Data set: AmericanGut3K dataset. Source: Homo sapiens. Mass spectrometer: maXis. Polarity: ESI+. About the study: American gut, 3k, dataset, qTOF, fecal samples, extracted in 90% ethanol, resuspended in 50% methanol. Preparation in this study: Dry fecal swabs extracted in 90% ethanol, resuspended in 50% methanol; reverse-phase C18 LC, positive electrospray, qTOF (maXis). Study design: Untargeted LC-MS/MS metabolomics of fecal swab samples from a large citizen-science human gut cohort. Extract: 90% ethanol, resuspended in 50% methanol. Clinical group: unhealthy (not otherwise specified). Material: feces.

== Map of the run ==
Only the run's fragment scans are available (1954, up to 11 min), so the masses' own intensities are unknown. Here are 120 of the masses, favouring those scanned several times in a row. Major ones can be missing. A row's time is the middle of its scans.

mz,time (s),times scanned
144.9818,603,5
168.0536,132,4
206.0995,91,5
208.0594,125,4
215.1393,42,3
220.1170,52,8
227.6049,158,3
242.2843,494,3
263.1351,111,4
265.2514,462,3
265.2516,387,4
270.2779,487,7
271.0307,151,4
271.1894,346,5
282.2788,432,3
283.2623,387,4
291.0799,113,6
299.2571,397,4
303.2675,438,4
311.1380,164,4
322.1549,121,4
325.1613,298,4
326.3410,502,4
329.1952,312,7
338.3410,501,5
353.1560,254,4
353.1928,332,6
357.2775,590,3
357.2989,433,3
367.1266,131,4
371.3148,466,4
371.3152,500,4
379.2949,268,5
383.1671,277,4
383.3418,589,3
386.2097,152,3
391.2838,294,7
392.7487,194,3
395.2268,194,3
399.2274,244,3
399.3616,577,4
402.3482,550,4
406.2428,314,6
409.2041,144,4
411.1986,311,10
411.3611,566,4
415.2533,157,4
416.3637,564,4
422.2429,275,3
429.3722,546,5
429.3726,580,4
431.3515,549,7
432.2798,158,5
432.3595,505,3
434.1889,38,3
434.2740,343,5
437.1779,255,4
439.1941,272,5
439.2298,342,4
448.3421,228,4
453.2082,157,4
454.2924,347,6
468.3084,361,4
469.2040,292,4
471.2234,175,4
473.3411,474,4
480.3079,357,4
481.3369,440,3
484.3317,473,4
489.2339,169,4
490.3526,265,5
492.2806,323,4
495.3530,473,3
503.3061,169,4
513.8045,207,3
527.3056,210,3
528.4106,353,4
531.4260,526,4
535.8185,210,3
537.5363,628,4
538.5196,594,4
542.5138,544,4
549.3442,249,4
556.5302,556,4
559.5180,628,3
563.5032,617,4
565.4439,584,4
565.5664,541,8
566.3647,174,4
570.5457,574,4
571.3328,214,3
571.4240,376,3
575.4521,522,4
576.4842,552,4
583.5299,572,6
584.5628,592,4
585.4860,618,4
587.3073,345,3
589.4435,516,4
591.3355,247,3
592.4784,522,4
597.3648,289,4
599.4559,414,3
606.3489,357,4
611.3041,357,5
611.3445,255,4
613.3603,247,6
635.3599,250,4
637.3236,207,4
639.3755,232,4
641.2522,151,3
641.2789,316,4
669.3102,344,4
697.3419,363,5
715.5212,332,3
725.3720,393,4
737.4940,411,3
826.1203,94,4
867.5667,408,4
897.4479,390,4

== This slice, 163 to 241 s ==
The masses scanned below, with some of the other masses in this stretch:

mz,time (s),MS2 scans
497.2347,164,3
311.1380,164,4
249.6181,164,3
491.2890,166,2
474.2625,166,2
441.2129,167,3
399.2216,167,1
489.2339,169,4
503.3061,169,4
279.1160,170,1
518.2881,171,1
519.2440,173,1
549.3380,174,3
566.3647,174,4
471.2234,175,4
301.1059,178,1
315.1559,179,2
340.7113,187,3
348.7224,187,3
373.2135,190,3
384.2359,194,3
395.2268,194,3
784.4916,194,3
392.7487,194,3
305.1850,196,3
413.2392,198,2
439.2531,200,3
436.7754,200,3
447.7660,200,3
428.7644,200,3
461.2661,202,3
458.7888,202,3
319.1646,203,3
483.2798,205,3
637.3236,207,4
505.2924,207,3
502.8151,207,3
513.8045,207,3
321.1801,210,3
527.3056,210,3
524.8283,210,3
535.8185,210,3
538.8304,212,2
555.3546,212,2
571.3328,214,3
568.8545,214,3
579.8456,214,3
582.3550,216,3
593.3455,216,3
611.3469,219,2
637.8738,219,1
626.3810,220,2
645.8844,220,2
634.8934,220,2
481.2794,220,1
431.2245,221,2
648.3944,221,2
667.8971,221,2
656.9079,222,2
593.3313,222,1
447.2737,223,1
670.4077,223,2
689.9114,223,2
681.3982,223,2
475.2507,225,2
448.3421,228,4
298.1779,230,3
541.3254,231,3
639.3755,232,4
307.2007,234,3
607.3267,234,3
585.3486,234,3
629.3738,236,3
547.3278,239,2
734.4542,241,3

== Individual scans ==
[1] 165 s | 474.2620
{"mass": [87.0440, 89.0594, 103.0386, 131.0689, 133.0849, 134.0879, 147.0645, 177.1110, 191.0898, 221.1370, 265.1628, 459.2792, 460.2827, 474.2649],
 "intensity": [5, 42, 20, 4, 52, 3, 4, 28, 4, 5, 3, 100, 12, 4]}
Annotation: Fragments with one fitting formula: 103.0386 C4H7O3+, 89.0594 C4H9O2+. Often a marker: 89.0594 (polyethylene glycol unit); isomers are possible. Formula: undetermined. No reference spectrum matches.

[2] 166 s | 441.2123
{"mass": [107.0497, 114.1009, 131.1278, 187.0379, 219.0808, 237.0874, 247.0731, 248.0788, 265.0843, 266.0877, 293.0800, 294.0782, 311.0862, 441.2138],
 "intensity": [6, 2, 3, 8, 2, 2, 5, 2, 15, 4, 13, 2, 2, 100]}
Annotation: Likely formula C23H28N4O5 ([M+H]+, ion C23H29N4O5+).
Peaks:
- 107.0497 C7H7O+
- 131.1278 C5H15N4+
- 187.0379 C11H7O3+
- 219.0808 C16H11O+
- 237.0874 C11H13N2O4+
- 247.0731 C17H11O2+
- 265.0843 C17H13O3+
- 293.0800 C18H13O4+
- 441.2138 precursor

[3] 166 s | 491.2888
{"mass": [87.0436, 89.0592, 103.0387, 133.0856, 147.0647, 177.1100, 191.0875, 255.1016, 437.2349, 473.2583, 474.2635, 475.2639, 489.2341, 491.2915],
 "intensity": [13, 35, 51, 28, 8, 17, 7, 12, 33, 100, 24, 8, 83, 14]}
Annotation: Best ion formula, uncertain: C28H44O5P+. The call may need more than this one scan.

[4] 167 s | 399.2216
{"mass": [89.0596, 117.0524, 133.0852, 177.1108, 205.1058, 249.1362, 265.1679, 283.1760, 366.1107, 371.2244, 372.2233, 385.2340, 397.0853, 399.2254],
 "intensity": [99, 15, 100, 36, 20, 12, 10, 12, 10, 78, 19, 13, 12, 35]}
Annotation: Likely formula C17H34O10 ([M+H]+, ion C17H35O10+).
Ranked candidates for C17H34O10 [M+H]+:
- O=C(O)CCOCCOCCOCCOCCOCCOCCOCCO, p=38%
- COC(=O)COCCOCCOCCOCCOCCOCCOCCO, p=6%
- something else, p=56%
Peaks:
- 89.0596 C4H9O2+
- 133.0852 C6H13O3+
- 177.1108 C8H17O4+
- 205.1058 C9H17O5+
- 371.2244 C16H35O9+
- 399.2254 precursor

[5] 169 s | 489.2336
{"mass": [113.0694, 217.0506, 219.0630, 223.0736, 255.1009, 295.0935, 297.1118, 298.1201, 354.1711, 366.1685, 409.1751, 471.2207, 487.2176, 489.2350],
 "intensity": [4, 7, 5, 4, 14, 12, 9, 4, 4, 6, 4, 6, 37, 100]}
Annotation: Mass differences fit H2O to 471.2207. Tentative formulas, best first: C24H33N4O7+, score 0.55. The first would be C24H32N4O7 as [M+H]+. If C24H33N4O7+: fragment formulas: 471.2207 C24H31N4O6+, 409.1751 C23H25N2O5+, 366.1685 C22H24NO4+, 298.1201 C21H16NO+, 297.1118 C18H17O4+, 255.1009 C16H15O3+, 223.0736 C15H11O2+, 113.0694 C5H9N2O+. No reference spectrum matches.

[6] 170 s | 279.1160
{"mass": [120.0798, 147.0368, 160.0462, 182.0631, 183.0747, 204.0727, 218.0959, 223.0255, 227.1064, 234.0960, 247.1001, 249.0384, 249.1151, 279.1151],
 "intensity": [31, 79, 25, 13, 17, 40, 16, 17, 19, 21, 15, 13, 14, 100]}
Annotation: Fragments with one fitting formula: 120.0798 C8H10N+. Often a marker: 120.0798 (phenylalanine immonium); isomers are possible. Formula: undetermined. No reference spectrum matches.

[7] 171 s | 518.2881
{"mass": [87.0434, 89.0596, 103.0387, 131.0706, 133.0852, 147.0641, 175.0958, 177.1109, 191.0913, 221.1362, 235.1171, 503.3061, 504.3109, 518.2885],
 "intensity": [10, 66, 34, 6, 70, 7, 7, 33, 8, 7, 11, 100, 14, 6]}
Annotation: Fragments with one fitting formula: 131.0706 C6H11O3+, 103.0387 C4H7O3+, 89.0596 C4H9O2+, 87.0434 C4H7O2+. Often a marker: 89.0596 (polyethylene glycol unit); isomers are possible. Formula: undetermined. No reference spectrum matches.

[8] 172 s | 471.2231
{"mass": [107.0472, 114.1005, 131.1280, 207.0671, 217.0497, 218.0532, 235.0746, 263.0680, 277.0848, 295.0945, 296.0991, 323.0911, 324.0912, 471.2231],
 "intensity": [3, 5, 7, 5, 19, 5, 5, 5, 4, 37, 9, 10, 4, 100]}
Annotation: Likely formula C24H30N4O6 ([M+H]+, ion C24H31N4O6+).
Peaks:
- 131.1280 C5H15N4+
- 207.0671 C14H9NO+•
- 235.0746 C16H11O2+
- 263.0680 C17H11O3+
- 277.0848 C18H13O3+
- 295.0945 C18H15O4+
- 323.0911 C19H15O5+
- 471.2231 precursor

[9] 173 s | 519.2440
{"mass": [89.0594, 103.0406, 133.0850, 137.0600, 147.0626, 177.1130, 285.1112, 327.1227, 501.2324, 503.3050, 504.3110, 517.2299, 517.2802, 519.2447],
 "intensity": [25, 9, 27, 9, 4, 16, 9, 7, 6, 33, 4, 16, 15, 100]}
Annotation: Mass differences fit H2O to 501.2324. Fragments with one fitting formula: 137.0600 C8H9O2+, 89.0594 C4H9O2+. Often a marker: 89.0594 (polyethylene glycol unit); isomers are possible. Formula: undetermined. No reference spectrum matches.

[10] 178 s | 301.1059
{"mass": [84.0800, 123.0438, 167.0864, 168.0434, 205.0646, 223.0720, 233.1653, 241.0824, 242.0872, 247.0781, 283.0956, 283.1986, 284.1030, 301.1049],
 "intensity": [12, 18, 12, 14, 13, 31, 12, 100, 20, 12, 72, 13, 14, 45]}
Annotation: Mass differences fit H2O to 283.0956. Fragments with one fitting formula: 123.0438 C7H7O2+, 84.0800 C5H10N+. Formula: undetermined. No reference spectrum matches.

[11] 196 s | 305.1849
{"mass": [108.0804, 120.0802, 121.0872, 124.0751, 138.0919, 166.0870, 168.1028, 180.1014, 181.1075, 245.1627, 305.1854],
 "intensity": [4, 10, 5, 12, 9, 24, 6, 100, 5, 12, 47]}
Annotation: The ion is C17H25N2O3+.
Peaks:
- 108.0804 C7H10N+
- 120.0802 C8H10N+
- 124.0751 C7H10NO+
- 180.1014 C10H14NO2+
- 245.1627 C15H21N2O+
- 305.1854 precursor

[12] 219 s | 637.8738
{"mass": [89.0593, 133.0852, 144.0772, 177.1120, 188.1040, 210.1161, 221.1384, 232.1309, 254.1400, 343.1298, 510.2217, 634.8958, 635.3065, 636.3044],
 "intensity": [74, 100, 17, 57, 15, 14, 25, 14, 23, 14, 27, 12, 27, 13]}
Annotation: Fragments with one fitting formula: 89.0593 C4H9O2+. Often a marker: 89.0593 (polyethylene glycol unit); isomers are possible. Formula: undetermined. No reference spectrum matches.

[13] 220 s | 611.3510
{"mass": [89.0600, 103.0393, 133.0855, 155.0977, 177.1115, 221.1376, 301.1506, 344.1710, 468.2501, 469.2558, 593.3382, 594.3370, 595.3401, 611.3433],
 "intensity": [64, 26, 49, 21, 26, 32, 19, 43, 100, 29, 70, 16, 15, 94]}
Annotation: Mass differences fit H2O to 593.3382. Fragments with one fitting formula: 103.0393 C4H7O3+, 89.0600 C4H9O2+. Often a marker: 89.0600 (polyethylene glycol unit); isomers are possible. Formula: undetermined. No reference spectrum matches.

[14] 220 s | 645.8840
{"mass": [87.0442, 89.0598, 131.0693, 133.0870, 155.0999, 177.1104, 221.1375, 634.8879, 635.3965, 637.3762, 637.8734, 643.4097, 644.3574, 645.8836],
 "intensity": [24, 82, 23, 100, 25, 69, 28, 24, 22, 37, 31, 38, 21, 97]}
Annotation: Fragments with one fitting formula: 89.0598 C4H9O2+, 87.0442 C4H7O2+. Often a marker: 89.0598 (polyethylene glycol unit); isomers are possible. Formula: undetermined. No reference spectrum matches.

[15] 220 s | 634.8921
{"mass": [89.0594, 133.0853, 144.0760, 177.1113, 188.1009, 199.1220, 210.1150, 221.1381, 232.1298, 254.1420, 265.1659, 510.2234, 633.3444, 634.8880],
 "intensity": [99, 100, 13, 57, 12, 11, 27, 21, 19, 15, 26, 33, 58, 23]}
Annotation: Fragments with one fitting formula: 89.0594 C4H9O2+. Often a marker: 89.0594 (polyethylene glycol unit); isomers are possible. Formula: undetermined. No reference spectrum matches.

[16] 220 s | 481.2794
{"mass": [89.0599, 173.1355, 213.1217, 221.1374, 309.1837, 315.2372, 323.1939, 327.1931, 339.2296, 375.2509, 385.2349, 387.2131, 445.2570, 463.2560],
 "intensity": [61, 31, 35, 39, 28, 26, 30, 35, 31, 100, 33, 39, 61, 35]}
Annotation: Best ion formula, uncertain: C26H41O8+. A better scan would help confirm this.

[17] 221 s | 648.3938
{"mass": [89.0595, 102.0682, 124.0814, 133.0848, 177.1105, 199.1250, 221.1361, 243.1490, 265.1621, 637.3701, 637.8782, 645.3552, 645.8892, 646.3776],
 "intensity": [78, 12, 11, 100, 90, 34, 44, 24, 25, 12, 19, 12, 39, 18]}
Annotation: Best ion formula, uncertain: C32H58NO12+. A better scan would help confirm this.
Peaks:
- 89.0595 C4H9O2+
- 133.0848 C6H13O3+
- 177.1105 C8H17O4+
- 221.1361 C10H21O5+
- 265.1621 C12H25O6+

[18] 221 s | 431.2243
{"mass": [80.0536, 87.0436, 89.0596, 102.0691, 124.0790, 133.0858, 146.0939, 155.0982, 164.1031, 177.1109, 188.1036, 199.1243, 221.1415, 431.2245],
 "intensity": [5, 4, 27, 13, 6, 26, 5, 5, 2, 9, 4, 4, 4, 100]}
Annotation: Likely formula C19H36O9 ([M+Na]+, ion C19H36NaO9+). This ion alone may not settle the call.
Peaks:
- 87.0436 C4H7O2+
- 89.0596 C4H9O2+
- 133.0858 C6H13O3+
- 177.1109 C8H17O4+
- 431.2245 precursor

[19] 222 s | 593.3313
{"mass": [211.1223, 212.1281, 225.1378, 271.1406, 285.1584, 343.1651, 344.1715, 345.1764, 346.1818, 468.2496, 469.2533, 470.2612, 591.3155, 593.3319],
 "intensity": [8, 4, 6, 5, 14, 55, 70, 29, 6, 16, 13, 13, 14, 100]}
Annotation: Likely formula C33H44N4O6 ([M+H]+, ion C33H45N4O6+). Class: Tetrapyrroles and derivatives.
Ranked candidates for C33H44N4O6 [M+H]+:
- CCC1=C(C)C(=O)NC1CC1=NC(=Cc2[nH]c(CC3NC(=O)C(CC)C3C)c(C)c2CCC(=O)O)C(CCC(=O)O)=C1C (in silico), p=12%
- CCC=C(C)C(Cc1[nH]c(C=C2N=C(CC3NC(=O)C(C)=C3CC)C(C)=C2CCC(=O)O)c(CCC(=O)O)c1C)NC=O, p=4%
- something else, p=84%
Peaks:
- 211.1223 C14H15N2+
- 225.1378 C15H17N2+
- 285.1584 C17H21N2O2+
- 343.1651 C19H23N2O4+
- 344.1715 C19H24N2O4+•
- 469.2533 C28H37O6+
- 470.2612 C26H36N3O5+
- 593.3319 precursor

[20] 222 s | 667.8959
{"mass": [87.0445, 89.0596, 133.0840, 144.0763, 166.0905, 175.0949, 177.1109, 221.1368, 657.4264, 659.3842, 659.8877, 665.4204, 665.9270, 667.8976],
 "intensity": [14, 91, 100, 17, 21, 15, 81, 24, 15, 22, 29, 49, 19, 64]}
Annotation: Fragments with one fitting formula: 89.0596 C4H9O2+, 87.0445 C4H7O2+. Often a marker: 89.0596 (polyethylene glycol unit); isomers are possible. Formula: undetermined. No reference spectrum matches.

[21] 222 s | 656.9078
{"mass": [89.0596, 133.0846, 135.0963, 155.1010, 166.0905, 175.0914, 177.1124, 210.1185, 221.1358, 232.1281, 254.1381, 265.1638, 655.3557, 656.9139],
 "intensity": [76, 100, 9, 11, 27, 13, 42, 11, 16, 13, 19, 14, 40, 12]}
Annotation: Fragments with one fitting formula: 89.0596 C4H9O2+. Often a marker: 89.0596 (polyethylene glycol unit); isomers are possible. Formula: undetermined. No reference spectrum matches.

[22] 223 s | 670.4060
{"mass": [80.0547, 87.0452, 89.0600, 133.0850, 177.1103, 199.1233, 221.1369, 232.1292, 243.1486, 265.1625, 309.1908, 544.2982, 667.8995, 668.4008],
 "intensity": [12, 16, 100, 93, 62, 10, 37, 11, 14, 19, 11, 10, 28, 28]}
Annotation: Fragments with one fitting formula: 89.0600 C4H9O2+. Often a marker: 89.0600 (polyethylene glycol unit); isomers are possible. Tentative formulas, best first: C35H61NO9P+, score 0.18. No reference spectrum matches.

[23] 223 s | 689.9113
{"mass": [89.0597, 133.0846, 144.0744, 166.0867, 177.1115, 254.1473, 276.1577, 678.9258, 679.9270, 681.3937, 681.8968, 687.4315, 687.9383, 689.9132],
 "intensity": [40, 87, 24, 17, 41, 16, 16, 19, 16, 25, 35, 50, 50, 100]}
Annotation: Fragments with one fitting formula: 89.0597 C4H9O2+. Often a marker: 89.0597 (polyethylene glycol unit); isomers are possible. Formula: undetermined. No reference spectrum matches.

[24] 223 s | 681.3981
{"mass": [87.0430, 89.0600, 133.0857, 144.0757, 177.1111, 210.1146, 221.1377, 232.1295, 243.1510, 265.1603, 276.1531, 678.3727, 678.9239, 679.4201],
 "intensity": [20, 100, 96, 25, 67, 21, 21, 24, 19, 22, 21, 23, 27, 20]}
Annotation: Fragments with one fitting formula: 144.0757 C5H10N3O2+, 133.0857 C6H13O3+, 89.0600 C4H9O2+, 87.0430 C4H7O2+. Often a marker: 133.0857 (polyethylene glycol unit), 89.0600 (polyethylene glycol unit); isomers are possible. Formula: undetermined. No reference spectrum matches.

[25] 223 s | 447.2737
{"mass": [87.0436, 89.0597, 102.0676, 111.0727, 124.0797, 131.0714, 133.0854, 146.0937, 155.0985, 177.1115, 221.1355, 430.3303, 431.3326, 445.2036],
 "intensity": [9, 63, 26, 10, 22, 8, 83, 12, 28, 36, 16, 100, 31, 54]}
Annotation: The ion is C26H39O6+. A better scan would help confirm this. Some main peaks are unassigned, so the spectrum may be mixed.

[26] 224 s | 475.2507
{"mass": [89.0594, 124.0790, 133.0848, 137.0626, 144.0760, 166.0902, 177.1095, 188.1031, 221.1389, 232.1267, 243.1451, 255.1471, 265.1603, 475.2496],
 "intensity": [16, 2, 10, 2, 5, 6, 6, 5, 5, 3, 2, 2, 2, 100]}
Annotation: The ion is C21H40NaO10+. This ion alone may not settle the call.

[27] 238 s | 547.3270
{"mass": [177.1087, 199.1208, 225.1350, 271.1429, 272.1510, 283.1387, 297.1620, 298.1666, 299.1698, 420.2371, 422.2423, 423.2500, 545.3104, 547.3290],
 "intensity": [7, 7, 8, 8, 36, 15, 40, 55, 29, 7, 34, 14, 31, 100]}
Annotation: Best ion formula, uncertain: C32H43N4O4+. A better scan would help confirm this.
Peaks:
- 199.1208 C13H15N2+
- 271.1429 C16H19N2O2+
- 272.1510 C16H20N2O2+•
- 283.1387 C12H19N4O4+
- 297.1620 C23H21+
- 298.1666 C18H22N2O2+•
- 299.1698 C13H23N4O4+
- 420.2371 C26H32N2O3+•
- 422.2423 C25H32N3O3+
- 423.2500 C27H35O4+
- 547.3290 precursor

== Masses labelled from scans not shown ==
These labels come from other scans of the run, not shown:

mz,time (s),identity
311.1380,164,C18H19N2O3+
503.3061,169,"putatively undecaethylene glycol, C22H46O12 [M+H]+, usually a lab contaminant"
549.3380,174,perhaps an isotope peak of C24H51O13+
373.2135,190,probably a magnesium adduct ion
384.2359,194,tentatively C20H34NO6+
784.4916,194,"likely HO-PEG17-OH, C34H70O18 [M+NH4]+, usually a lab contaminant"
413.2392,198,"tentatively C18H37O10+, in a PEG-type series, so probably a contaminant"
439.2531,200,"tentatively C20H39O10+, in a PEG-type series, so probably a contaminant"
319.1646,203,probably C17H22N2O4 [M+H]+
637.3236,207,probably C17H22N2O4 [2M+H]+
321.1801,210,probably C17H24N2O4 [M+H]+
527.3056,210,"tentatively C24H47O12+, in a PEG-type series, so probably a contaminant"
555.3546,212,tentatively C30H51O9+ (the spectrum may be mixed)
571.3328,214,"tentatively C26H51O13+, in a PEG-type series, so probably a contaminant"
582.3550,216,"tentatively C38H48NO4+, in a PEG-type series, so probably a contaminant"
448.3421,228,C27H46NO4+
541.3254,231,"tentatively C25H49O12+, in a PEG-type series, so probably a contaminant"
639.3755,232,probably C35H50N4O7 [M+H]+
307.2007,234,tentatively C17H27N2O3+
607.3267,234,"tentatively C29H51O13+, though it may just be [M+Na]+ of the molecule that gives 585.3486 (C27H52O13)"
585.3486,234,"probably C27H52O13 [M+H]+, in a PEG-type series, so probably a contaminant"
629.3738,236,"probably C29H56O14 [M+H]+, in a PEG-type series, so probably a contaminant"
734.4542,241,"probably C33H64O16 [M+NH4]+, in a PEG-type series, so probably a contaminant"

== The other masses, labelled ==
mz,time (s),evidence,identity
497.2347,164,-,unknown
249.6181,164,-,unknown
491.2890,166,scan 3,"tentatively C28H44O5P+, in a PEG-type series, so probably a contaminant"
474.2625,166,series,"probably a PEG-type polymer or detergent, in a series with steps of C2H4O"
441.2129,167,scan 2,probably C23H28N4O5 [M+H]+
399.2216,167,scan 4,probably C17H34O10 [M+H]+
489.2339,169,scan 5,unknown
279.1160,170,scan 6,unknown
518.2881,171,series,"probably a PEG-type polymer or detergent, in a series with steps of C2H4O"
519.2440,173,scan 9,unknown
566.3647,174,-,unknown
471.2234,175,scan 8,probably C24H30N4O6 [M+H]+
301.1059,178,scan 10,unknown
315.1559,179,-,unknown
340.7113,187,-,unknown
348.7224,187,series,"probably a PEG-type polymer or detergent, in a series with steps of C2H4O"
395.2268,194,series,"probably a PEG-type polymer or detergent, in a series with steps of C2H4O"
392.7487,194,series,"probably a PEG-type polymer or detergent, in a series with steps of C2H4O"
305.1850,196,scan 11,C17H25N2O3+
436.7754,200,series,"probably a PEG-type polymer or detergent, in a series with steps of C2H4O"
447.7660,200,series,"probably a PEG-type polymer or detergent, in a series with steps of C2H4O"
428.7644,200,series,"probably a PEG-type polymer or detergent, in a series with steps of C2H4O"
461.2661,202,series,"probably a PEG-type polymer or detergent, in a series with steps of C2H4O"
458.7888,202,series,"probably a PEG-type polymer or detergent, in a series with steps of C2H4O"
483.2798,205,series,"probably a PEG-type polymer or detergent, in a series with steps of C2H4O"
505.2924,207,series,"probably a PEG-type polymer or detergent, in a series with steps of C2H4O"
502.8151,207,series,"probably a PEG-type polymer or detergent, in a series with steps of C2H4O"
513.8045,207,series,"probably a PEG-type polymer or detergent, in a series with steps of C2H4O"
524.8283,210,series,"probably a PEG-type polymer or detergent, in a series with steps of C2H4O"
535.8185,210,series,"probably a PEG-type polymer or detergent, in a series with steps of C2H4O"
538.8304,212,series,"probably a PEG-type polymer or detergent, in a series with steps of C2H4O"
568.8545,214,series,"probably a PEG-type polymer or detergent, in a series with steps of C2H4O"
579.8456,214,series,"probably a PEG-type polymer or detergent, in a series with steps of C2H4O"
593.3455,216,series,"probably a PEG-type polymer or detergent, in a series with steps of C2H4O"
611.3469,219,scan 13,unknown
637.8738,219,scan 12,unknown
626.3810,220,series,"probably a PEG-type polymer or detergent, in a series with steps of C2H4O"
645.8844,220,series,"probably a PEG-type polymer or detergent, in a series with steps of C2H4O"
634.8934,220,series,"probably a PEG-type polymer or detergent, in a series with steps of C2H4O"
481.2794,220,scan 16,tentatively C26H41O8+
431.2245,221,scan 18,"probably C19H36O9 [M+Na]+, in a PEG-type series, so probably a contaminant"
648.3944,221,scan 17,"tentatively C32H58NO12+, in a PEG-type series, so probably a contaminant"
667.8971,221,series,"probably a PEG-type polymer or detergent, in a series with steps of C2H4O"
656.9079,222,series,"probably a PEG-type polymer or detergent, in a series with steps of C2H4O"
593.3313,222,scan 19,probably C33H44N4O6 [M+H]+
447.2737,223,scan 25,"probably C26H39O6+ (the spectrum may be mixed), in a PEG-type series, so probably a contaminant"
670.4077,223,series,"probably a PEG-type polymer or detergent, in a series with steps of C2H4O"
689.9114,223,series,"probably a PEG-type polymer or detergent, in a series with steps of C2H4O"
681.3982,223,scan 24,unknown
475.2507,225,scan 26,"probably C21H40NaO10+, in a PEG-type series, so probably a contaminant"
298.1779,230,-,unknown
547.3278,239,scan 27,tentatively C32H43N4O4+